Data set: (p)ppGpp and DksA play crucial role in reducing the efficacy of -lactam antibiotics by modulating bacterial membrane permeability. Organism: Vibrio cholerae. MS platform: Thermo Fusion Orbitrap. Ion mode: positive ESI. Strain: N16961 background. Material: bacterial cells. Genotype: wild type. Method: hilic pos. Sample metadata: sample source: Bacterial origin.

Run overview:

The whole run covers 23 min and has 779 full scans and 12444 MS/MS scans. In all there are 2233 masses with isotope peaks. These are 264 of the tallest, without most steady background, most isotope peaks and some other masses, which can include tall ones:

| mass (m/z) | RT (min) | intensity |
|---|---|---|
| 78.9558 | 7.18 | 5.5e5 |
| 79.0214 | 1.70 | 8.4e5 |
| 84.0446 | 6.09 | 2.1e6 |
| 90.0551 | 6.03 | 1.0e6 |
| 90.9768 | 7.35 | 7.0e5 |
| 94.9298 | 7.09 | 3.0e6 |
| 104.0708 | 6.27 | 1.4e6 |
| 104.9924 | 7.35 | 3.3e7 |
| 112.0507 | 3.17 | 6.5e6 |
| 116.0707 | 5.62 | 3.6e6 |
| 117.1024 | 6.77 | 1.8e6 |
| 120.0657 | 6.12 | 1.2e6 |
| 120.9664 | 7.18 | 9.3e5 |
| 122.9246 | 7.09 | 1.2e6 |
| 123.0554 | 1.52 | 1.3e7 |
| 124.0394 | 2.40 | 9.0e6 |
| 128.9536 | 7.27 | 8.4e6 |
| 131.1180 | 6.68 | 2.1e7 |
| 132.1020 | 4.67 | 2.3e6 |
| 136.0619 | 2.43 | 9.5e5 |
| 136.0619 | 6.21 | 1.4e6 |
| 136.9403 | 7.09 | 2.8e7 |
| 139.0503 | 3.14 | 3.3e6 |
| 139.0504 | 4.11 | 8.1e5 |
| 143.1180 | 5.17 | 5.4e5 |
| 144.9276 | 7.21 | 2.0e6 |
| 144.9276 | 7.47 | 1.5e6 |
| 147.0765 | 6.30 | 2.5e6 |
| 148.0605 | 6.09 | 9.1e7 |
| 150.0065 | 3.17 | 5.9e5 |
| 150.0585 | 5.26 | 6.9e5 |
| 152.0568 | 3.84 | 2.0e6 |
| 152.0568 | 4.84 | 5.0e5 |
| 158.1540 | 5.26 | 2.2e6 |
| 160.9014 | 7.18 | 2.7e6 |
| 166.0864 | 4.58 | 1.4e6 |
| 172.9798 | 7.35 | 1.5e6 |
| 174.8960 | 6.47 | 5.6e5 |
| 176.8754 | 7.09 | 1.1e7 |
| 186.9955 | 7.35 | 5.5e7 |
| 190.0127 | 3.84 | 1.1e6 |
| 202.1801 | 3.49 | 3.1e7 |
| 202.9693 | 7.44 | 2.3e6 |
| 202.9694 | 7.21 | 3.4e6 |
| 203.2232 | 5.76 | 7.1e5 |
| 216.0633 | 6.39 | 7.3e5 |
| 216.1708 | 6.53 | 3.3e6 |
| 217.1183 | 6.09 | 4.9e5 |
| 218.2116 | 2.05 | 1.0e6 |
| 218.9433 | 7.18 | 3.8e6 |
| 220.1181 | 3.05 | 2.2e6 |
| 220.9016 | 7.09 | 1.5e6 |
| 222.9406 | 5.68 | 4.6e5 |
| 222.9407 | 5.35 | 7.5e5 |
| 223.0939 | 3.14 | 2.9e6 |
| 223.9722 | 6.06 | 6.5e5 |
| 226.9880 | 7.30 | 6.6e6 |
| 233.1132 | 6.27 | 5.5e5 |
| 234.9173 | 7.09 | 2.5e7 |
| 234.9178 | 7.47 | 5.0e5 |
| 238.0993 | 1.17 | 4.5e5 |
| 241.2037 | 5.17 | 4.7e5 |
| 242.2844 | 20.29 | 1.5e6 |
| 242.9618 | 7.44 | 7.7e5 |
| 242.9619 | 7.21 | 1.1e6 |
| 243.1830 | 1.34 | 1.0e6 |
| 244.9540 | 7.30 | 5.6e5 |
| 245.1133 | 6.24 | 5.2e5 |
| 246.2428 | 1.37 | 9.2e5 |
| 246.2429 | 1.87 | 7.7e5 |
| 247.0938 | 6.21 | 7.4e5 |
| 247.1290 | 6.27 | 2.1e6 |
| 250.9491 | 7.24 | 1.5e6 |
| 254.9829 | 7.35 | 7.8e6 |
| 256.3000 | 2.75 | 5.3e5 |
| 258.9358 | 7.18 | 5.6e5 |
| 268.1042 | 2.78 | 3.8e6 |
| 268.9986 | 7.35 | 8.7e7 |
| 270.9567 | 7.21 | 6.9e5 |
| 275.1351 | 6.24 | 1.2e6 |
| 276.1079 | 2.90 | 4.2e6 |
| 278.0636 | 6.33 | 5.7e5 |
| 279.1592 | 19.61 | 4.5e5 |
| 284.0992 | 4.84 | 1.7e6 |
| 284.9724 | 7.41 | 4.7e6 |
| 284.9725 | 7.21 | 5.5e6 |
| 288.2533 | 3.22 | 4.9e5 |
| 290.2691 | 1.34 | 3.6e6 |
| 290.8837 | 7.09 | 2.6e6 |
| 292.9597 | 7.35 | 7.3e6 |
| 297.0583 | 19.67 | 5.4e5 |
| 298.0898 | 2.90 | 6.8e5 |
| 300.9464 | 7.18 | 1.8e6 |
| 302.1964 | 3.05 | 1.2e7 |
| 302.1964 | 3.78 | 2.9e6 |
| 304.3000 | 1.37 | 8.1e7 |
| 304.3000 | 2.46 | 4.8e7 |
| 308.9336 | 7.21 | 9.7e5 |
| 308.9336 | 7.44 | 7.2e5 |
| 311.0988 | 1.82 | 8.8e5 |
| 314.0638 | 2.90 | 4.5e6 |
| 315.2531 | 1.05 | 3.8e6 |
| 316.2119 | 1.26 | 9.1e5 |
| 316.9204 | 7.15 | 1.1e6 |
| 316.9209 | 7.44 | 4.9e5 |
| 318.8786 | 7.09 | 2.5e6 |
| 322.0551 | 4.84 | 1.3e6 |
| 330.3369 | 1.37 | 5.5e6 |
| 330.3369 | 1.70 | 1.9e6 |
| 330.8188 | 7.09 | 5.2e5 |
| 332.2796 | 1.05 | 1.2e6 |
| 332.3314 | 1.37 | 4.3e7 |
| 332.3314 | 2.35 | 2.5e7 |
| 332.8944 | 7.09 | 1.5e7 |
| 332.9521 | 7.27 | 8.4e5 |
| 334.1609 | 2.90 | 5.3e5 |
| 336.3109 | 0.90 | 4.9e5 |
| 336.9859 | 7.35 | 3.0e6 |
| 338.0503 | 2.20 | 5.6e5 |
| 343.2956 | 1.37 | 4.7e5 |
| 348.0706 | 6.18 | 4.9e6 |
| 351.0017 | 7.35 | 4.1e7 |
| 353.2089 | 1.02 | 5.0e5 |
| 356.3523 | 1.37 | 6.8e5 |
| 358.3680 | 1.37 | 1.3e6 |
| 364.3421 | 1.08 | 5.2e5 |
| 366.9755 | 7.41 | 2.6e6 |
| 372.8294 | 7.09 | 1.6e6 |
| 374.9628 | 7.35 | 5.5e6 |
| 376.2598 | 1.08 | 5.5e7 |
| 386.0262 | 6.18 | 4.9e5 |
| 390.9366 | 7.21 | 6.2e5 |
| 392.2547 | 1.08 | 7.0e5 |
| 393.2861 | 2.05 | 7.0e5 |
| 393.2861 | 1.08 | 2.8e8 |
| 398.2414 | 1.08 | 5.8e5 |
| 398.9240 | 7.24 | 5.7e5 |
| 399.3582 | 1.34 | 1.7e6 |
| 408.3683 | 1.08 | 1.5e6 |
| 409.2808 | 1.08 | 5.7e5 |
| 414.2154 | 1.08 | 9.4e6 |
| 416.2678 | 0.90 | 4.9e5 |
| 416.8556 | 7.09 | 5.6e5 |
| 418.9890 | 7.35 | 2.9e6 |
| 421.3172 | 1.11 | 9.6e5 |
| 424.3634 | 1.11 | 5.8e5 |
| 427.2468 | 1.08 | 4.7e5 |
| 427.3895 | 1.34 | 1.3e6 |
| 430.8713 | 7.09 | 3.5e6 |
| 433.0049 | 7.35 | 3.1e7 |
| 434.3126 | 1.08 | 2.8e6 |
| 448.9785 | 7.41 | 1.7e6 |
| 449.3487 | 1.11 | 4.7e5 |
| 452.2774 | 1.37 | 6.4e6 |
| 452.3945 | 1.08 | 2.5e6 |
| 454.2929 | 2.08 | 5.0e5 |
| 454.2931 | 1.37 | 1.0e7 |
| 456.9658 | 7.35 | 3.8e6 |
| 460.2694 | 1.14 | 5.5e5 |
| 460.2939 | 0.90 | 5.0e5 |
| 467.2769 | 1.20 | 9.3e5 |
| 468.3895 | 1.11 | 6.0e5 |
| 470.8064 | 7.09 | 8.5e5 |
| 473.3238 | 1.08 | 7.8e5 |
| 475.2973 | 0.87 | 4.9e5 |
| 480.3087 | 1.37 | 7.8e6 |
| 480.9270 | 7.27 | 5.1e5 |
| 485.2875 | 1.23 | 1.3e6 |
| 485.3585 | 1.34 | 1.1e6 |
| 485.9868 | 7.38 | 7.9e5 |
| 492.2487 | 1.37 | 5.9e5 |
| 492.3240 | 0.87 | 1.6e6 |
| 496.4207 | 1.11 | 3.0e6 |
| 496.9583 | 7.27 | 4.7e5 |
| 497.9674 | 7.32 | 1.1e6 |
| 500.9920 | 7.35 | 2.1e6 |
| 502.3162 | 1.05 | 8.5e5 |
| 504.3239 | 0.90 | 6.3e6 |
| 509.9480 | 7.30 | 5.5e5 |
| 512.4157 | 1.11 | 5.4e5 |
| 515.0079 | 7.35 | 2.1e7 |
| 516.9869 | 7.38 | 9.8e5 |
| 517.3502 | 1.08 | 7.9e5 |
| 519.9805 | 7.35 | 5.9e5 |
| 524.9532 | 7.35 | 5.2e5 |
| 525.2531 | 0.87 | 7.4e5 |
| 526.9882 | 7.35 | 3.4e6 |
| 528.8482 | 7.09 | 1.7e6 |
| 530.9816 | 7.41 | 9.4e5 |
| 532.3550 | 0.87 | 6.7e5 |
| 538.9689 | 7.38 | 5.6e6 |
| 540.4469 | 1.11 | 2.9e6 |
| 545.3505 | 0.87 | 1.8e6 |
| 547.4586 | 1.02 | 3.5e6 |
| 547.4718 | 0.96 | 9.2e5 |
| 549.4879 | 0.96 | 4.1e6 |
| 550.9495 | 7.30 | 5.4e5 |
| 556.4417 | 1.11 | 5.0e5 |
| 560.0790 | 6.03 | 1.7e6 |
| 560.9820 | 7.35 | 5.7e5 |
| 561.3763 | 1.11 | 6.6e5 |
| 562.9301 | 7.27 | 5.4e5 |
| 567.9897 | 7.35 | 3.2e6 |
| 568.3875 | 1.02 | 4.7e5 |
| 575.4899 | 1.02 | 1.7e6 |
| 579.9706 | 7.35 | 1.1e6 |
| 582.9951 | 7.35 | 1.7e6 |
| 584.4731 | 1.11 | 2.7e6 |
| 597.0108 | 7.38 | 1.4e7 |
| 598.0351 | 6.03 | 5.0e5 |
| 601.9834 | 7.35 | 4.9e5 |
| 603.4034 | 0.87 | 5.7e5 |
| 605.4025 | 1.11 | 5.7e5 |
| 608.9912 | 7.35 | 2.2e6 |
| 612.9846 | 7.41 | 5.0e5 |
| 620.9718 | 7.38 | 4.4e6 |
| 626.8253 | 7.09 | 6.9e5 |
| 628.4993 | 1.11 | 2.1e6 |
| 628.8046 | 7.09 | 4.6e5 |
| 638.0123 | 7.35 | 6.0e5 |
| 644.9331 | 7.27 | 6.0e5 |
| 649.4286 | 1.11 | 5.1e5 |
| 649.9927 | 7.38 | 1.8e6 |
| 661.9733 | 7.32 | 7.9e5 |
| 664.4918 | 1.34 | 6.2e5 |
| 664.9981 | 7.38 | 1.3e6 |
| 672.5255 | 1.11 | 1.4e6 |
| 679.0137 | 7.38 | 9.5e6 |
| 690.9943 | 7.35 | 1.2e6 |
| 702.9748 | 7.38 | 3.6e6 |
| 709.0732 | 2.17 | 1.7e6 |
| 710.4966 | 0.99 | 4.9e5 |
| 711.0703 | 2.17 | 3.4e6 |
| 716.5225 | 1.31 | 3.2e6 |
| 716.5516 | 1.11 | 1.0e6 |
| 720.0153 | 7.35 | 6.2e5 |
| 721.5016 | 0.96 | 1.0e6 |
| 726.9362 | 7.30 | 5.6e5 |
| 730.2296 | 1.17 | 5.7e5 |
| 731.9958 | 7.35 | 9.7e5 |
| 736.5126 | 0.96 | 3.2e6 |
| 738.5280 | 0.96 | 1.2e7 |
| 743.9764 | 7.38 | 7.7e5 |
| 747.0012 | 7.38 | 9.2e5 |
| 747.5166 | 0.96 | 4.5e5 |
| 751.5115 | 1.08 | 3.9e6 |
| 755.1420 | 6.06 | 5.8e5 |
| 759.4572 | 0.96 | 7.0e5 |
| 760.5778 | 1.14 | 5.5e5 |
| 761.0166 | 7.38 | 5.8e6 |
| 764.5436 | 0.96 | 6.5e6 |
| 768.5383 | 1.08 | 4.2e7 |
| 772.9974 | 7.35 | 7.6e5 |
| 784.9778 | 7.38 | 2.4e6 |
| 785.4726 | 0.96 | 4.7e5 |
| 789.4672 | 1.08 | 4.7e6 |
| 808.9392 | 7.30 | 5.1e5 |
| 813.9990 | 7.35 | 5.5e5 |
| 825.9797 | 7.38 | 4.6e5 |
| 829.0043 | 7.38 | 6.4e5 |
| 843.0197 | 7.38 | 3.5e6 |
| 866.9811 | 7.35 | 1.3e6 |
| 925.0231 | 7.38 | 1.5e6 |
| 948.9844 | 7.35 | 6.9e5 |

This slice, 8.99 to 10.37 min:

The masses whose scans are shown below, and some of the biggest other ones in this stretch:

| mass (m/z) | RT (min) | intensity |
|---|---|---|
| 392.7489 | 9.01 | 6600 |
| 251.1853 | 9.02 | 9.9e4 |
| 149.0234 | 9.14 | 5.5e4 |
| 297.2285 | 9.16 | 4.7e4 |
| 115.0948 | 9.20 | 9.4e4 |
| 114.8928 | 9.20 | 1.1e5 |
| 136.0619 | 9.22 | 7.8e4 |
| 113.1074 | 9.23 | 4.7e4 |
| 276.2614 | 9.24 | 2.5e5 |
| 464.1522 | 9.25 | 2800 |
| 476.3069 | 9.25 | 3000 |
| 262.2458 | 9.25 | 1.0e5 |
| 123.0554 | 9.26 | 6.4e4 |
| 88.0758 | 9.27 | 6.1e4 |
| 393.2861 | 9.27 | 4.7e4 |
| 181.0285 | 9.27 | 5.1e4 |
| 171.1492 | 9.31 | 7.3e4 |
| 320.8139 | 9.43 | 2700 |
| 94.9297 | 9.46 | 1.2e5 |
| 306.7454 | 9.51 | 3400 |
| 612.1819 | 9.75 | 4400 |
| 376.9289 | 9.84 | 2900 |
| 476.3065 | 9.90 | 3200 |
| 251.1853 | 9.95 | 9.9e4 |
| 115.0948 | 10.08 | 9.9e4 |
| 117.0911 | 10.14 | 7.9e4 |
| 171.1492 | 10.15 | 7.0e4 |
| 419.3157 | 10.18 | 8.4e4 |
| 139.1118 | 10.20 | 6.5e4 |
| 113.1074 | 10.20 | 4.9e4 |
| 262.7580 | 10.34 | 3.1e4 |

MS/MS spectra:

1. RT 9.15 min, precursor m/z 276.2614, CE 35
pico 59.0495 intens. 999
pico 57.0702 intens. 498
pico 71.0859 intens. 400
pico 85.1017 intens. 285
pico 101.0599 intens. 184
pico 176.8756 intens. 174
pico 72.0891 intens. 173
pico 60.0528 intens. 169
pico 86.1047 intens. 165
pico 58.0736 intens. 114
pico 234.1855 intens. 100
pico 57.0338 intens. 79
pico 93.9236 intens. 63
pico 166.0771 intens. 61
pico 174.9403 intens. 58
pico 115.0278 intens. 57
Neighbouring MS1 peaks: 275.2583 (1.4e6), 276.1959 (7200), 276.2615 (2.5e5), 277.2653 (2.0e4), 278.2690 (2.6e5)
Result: Likely formula C16H34O3 ([M+H]+, ion C16H35O3+). What was isolated is the M+1 isotope of that ion.

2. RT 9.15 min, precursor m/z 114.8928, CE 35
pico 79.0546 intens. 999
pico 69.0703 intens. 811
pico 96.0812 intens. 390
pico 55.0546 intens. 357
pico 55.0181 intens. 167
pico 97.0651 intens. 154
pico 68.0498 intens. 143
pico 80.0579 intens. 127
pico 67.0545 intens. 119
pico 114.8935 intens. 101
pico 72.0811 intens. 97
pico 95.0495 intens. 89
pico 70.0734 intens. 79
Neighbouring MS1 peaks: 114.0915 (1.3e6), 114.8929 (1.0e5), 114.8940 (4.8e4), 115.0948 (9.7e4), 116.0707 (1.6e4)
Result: No annotation. The spectrum may be mixed.

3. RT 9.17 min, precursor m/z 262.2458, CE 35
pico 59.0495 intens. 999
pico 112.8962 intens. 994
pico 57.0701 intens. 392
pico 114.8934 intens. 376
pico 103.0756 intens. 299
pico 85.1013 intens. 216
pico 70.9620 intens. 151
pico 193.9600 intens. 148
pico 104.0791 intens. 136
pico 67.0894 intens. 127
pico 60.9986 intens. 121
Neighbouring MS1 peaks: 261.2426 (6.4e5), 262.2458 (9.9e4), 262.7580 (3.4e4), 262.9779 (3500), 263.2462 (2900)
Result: Ion formula C15H33O3+; adduct and structure open. What was isolated is the M+1 isotope of that ion.

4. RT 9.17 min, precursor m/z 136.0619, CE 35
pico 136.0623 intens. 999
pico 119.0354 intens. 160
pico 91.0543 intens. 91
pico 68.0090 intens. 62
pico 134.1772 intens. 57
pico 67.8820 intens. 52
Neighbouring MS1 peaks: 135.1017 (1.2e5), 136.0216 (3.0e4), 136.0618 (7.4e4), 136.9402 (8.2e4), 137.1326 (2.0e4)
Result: Ion formula C5H6N5+; adduct and structure open.

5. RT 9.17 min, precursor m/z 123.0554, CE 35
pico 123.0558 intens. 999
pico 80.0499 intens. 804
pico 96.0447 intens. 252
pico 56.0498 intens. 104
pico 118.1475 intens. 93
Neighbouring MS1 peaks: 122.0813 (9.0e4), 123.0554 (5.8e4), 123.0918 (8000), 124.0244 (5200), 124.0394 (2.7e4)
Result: Tentatively Isonicotinamide, NC(=O)c1ccncc1 or a related isomer (C6H6N2O, [M+H]+).
Peak formulas, by exact mass: 56.0498 C3H6N+ (loss of C3HNO) | 80.0499 C5H6N+ (loss of HNCO) | 96.0447 C5H6NO+ (loss of HCN) | 123.0558 C6H7N2O+ precursor

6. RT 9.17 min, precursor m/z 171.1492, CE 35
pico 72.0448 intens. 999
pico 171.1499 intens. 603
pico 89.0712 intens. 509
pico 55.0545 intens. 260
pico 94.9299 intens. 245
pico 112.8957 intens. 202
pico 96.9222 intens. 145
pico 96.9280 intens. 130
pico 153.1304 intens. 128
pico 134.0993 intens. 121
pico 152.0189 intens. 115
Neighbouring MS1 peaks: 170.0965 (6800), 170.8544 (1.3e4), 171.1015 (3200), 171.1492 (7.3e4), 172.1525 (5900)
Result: Likely formula C9H18N2O ([M+H]+, ion C9H19N2O+). A better scan would help confirm this.
Structure candidates for C9H18N2O [M+H]+, most likely first: 3-Cyclohexyl-1,1-dimethylurea, CN(C)C(=O)NC1CCCCC1 0.35 | none of these 0.65
Peak formulas, by exact mass: 55.0545 C4H7+ (loss of C5H12N2O) | 72.0448 C3H6NO+ (loss of C6H13N) | 89.0712 C3H9N2O+ (loss of C6H10) | 171.1499 C9H19N2O+ precursor

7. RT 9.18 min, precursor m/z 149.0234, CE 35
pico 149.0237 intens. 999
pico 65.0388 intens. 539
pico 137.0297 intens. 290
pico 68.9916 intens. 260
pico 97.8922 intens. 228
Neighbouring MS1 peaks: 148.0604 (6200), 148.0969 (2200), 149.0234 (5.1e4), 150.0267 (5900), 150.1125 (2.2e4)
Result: Ion formula C8H5O3+; adduct and structure open.

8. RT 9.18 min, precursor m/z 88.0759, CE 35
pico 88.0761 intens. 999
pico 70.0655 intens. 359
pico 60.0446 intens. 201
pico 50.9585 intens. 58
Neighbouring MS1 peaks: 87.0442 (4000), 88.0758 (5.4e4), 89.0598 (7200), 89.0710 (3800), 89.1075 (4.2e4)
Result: Likely formula C4H9NO ([M+H]+, ion C4H10NO+).
Structure candidates for C4H9NO [M+H]+, most likely first: 1-ethylaziridin-2-ol, CCN1CC1O 0.18 | 2-aminobut-3-en-2-ol, C=CC(C)(N)O 0.10 | 2-(1-Aziridinyl)ethanol, OCCN1CC1 0.08 | none of these 0.64
Peak formulas, by exact mass: 60.0446 C2H6NO+ (loss of C2H4) | 70.0655 C4H8N+ (loss of H2O) | 88.0761 C4H10NO+ precursor

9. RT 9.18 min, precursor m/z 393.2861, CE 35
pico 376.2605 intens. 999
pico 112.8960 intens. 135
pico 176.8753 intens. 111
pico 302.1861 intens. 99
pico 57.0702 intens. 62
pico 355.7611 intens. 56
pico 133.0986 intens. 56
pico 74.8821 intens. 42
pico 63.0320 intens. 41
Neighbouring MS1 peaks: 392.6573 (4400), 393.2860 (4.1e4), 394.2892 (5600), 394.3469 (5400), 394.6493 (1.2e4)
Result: [M+NH4]+ of C21H33N3O3; best candidate, uncertain: CC(C)(C)C(=O)Nc1cc(NC(=O)C(C)(C)C)cc(NC(=O)C(C)(C)C)c1. Class: Benzene and substituted derivatives. A better scan would help confirm this.
Structure candidates for C21H33N3O3 [M+NH4]+, most likely first: CC(C)(C)C(=O)Nc1cc(NC(=O)C(C)(C)C)cc(NC(=O)C(C)(C)C)c1 0.55 | none of these 0.45
Peak formulas, by exact mass: 57.0702 C4H9+ | 133.0986 C5H13N2O2+ | 376.2605 C21H34N3O3+ (loss of NH3)

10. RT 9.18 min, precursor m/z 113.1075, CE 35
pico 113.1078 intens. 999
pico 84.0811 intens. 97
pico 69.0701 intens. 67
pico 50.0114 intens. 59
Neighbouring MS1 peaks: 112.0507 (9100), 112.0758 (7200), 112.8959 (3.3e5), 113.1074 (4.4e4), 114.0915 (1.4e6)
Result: Likely formula C6H12N2 ([M+H]+, ion C6H13N2+). The spectrum may be mixed.
Structure candidates, most likely first: isoleucinamide, CCC(C)C(N)C(N)=O as [M+H-H2O]+ 0.07 | N-piperidin-1-ylmethanimine, C=NN1CCCCC1 as [M+H]+ 0.04 | none of these 0.89
Peak formulas, by exact mass: 69.0701 C5H9+ (loss of CH4N2) | 84.0811 C5H10N+ (loss of CH3N) | 113.1078 C6H13N2+ precursor

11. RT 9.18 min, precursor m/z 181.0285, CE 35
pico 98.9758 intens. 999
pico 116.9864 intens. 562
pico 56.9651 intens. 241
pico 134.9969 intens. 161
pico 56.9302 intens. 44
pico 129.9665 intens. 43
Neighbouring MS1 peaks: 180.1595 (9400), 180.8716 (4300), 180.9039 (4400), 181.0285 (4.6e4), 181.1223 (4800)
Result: Reads as inorganic or metal-containing ion.

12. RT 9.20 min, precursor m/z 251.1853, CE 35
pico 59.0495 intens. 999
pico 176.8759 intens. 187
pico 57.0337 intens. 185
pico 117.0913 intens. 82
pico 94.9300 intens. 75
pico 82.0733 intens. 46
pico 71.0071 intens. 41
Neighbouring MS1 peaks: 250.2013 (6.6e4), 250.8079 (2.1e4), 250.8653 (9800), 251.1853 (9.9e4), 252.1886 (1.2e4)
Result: [M+H]+ of C12H26O5; best candidate, uncertain: Tetrapropylene glycol, CC(O)COC(C)COC(C)COC(C)CO. Class: Organooxygen compounds.
Structure candidates for C12H26O5 [M+H]+, most likely first: Tetrapropylene glycol, CC(O)COC(C)COC(C)COC(C)CO 0.53 | CC(O)COC(C)COCC(C)OCC(C)O 0.06 | 1-[2-[2-(2-hydroxypropoxy)propoxy]propoxy]propan-2-ol, CC(O)COCC(C)OCC(C)OCC(C)O 0.05 | CC(O)COCC(C)OC(C)COCC(C)O 0.05 | 3-[3-[3-(3-hydroxypropoxy)propoxy]propoxy]propan-1-ol, OCCCOCCCOCCCOCCCO 0.05 | none of these 0.26
Peak formulas, by exact mass: 57.0337 C3H5O+ | 59.0495 C3H7O+ (loss of C9H20O4) | 117.0913 C6H13O2+ (loss of C6H14O3)

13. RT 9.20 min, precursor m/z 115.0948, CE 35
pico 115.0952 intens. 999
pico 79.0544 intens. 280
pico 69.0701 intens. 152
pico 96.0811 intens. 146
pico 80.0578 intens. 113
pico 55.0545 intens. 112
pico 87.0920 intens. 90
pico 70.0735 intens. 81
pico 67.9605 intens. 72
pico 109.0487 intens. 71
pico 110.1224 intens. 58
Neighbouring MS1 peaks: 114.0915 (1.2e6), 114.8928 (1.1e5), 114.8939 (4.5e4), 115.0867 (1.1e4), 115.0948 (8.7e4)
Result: [M+H]+ of C6H11NO; best candidate, uncertain: Caprolactam, OC1=NCCCCC1. What was isolated is the M+1 isotope of that ion. The spectrum may be mixed.

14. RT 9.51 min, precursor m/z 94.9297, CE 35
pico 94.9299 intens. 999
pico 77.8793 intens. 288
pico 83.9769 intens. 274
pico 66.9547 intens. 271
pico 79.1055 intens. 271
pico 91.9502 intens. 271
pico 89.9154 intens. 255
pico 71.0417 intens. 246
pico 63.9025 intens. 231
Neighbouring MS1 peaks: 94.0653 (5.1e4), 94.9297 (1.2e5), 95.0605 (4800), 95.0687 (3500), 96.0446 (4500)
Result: Reads as inorganic or metal-containing ion.

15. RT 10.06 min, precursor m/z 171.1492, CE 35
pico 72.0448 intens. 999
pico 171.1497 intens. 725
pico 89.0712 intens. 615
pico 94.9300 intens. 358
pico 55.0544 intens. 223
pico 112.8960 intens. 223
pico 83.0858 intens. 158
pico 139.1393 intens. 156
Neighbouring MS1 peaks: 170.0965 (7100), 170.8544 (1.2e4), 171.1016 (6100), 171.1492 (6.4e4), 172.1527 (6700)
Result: [M+H]+ of C9H18N2O; best candidate, uncertain: 3-Cyclohexyl-1,1-dimethylurea, CN(C)C(=O)NC1CCCCC1.
Structure candidates for C9H18N2O [M+H]+, most likely first: 3-Cyclohexyl-1,1-dimethylurea, CN(C)C(=O)NC1CCCCC1 0.60 | N,N,4,4,6-pentamethyl-5,6-dihydro-1,3-oxazin-2-amine, CC1CC(C)(C)N=C(N(C)C)O1 0.05 | none of these 0.35
Peak formulas, by exact mass: 55.0544 C4H7+ (loss of C5H12N2O) | 72.0448 C3H6NO+ (loss of C6H13N) | 83.0858 C6H11+ (loss of C3H8N2O) | 89.0712 C3H9N2O+ (loss of C6H10) | 171.1497 C9H19N2O+ precursor

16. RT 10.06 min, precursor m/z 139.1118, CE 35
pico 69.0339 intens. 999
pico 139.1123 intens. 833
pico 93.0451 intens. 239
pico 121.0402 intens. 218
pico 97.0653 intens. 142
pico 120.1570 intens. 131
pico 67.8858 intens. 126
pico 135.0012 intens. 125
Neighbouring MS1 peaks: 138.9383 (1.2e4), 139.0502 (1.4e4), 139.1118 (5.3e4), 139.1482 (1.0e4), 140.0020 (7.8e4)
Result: Likely formula C9H14O ([M+H]+, ion C9H15O+). The spectrum may be mixed.
Structure candidates for C9H14O [M+H]+, most likely first: Isophorone, CC1=CC(=O)CC(C)(C)C1 0.25 | 2-pentylfuran, CCCCCc1ccco1 0.03 | none of these 0.72
Peak formulas, by exact mass: 69.0339 C4H5O+ (loss of C5H10) | 97.0653 C6H9O+ (loss of C3H6) | 139.1123 C9H15O+ precursor

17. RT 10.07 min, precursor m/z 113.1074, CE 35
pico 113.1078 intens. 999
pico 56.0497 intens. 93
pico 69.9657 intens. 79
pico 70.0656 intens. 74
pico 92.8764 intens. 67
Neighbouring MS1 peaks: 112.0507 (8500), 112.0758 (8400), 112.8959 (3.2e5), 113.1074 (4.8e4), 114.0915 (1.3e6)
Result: Likely formula C6H12N2 ([M+H]+, ion C6H13N2+). The spectrum may be mixed.
Structure candidates for C6H12N2 [M+H]+, most likely first: 1,4-Diazabicyclo[2.2.2]octane, C1CN2CCN1CC2 0.48 | none of these 0.52
Peak formulas, by exact mass: 56.0497 C3H6N+ (loss of C3H7N) | 70.0656 C4H8N+ (loss of C2H5N) | 113.1078 C6H13N2+ precursor

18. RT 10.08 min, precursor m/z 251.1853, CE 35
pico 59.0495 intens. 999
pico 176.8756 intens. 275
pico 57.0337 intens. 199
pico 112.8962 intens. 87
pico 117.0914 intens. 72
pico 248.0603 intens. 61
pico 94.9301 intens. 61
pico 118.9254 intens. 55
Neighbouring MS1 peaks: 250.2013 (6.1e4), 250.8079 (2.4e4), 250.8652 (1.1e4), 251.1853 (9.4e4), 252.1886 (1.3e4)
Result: [M+H]+ of C12H26O5; best candidate, uncertain: Tetrapropylene glycol, CC(O)COC(C)COC(C)COC(C)CO. Class: Organooxygen compounds.
Structure candidates for C12H26O5 [M+H]+, most likely first: Tetrapropylene glycol, CC(O)COC(C)COC(C)COC(C)CO 0.53 | CC(O)COC(C)COCC(C)OCC(C)O 0.06 | 1-[2-[2-(2-hydroxypropoxy)propoxy]propoxy]propan-2-ol, CC(O)COCC(C)OCC(C)OCC(C)O 0.05 | CC(O)COCC(C)OC(C)COCC(C)O 0.05 | 3-[3-[3-(3-hydroxypropoxy)propoxy]propoxy]propan-1-ol, OCCCOCCCOCCCOCCCO 0.05 | none of these 0.26
Peak formulas, by exact mass: 57.0337 C3H5O+ | 59.0495 C3H7O+ (loss of C9H20O4) | 117.0914 C6H13O2+ (loss of C6H14O3)

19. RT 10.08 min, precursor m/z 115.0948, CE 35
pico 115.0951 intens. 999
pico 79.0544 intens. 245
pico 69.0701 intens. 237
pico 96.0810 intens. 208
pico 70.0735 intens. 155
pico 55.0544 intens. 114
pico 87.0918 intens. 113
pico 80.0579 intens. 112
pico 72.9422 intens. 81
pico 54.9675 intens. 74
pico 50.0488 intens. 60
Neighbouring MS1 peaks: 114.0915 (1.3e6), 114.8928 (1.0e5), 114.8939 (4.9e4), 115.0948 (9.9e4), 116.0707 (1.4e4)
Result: [M+H]+ of C6H11NO; best candidate, uncertain: Caprolactam, OC1=NCCCCC1. What was isolated is the M+1 isotope of that ion. The spectrum may be mixed.

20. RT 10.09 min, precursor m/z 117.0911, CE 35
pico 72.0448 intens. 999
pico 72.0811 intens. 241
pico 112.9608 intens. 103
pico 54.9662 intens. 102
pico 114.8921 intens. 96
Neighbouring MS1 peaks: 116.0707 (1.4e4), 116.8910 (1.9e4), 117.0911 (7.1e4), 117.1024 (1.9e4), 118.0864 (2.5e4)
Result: Ion formula C6H13O2+; adduct and structure open. Much of the strong signal is not assigned to this ion.

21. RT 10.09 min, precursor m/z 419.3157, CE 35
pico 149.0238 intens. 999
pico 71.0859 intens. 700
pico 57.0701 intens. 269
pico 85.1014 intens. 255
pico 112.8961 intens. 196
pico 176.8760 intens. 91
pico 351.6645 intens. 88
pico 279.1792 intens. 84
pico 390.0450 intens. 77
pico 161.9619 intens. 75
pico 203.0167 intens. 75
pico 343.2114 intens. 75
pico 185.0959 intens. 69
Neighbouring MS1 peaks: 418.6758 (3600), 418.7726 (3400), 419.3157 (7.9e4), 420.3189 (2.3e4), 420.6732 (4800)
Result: Candidate ion formulas, none certain: C26H43O4+ 0.83. Top candidate: [M+H]+ of C26H42O4. If C26H43O4+: fragments: 149.0238 C8H5O3+, 85.1014 C6H13+, 71.0859 C5H11+, 57.0701 C4H9+. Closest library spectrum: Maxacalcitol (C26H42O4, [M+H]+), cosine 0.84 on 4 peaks; too weak to name it.

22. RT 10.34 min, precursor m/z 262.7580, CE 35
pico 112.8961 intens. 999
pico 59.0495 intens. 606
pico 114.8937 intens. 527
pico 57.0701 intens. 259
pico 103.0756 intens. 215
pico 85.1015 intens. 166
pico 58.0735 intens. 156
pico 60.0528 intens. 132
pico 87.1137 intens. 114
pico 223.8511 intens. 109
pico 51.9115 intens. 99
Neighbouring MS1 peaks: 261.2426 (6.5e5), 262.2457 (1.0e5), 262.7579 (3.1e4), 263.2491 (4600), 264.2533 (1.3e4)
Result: By mass alone: 59.0495 C3H7O+, 57.0701 C4H9+. The spectrum may be mixed.

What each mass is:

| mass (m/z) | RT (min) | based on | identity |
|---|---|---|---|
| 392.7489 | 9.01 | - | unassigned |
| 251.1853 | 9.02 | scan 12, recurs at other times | tentatively Tetrapropylene glycol, C12H26O5 [M+H]+, usually a lab contaminant (perhaps background, or a peak's tail) |
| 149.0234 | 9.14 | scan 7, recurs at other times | probably C8H5O3+ (perhaps background, or a peak's tail) |
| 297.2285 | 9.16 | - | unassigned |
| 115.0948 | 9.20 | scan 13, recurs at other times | perhaps an isotope peak of C6H12NO+ (perhaps background, or a peak's tail) |
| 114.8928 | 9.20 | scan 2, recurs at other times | unassigned (perhaps background, or a peak's tail) |
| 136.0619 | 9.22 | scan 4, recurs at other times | probably C5H6N5+ (perhaps background, or a peak's tail) |
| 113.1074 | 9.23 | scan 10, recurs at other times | probably C6H12N2 [M+H]+ (the spectrum may be mixed) (perhaps background, or a peak's tail) |
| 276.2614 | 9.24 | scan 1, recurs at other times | perhaps an isotope peak of C16H35O3+ (perhaps background, or a peak's tail) |
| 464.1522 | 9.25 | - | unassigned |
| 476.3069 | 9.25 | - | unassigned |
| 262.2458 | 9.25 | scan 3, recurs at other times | perhaps an isotope peak of C15H33O3+ (perhaps background, or a peak's tail) |
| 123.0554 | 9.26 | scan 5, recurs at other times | tentatively Isonicotinamide or an isomer, C6H6N2O [M+H]+ (perhaps background, or a peak's tail) |
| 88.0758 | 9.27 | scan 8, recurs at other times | probably C4H9NO [M+H]+ (perhaps background, or a peak's tail) |
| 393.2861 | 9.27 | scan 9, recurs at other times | tentatively CC(C)(C)C(=O)Nc1cc(NC(=O)C(C)(C)C)cc(NC(=O)C(C)(C)C)c1, C21H33N3O3 [M+NH4]+, usually a lab contaminant (perhaps background, or a peak's tail) |
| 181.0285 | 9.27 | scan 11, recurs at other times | probably an inorganic or metal-containing ion (perhaps background, or a peak's tail) |
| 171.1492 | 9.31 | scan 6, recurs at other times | probably C9H18N2O [M+H]+ (perhaps background, or a peak's tail) |
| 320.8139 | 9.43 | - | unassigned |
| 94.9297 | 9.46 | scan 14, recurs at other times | probably an inorganic or metal-containing ion (perhaps background, or a peak's tail) |
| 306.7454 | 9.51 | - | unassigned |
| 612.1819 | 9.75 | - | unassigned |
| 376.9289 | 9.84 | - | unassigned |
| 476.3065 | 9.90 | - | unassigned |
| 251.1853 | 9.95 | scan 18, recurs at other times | tentatively Tetrapropylene glycol, C12H26O5 [M+H]+, usually a lab contaminant (perhaps background, or a peak's tail) |
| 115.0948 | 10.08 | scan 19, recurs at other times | perhaps an isotope peak of C6H12NO+ (perhaps background, or a peak's tail) |
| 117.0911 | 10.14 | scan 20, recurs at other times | probably C6H13O2+ (the spectrum may be mixed) (perhaps background, or a peak's tail) |
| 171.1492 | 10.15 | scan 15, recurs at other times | tentatively 3-Cyclohexyl-1,1-dimethylurea, C9H18N2O [M+H]+ (perhaps background, or a peak's tail) |
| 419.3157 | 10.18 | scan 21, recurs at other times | unassigned (perhaps background, or a peak's tail) |
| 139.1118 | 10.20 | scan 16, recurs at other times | probably C9H14O [M+H]+ (the spectrum may be mixed) (perhaps background, or a peak's tail) |
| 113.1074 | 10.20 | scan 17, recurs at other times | probably C6H12N2 [M+H]+ (the spectrum may be mixed) (perhaps background, or a peak's tail) |
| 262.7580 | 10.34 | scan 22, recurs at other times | unassigned (perhaps background, or a peak's tail) |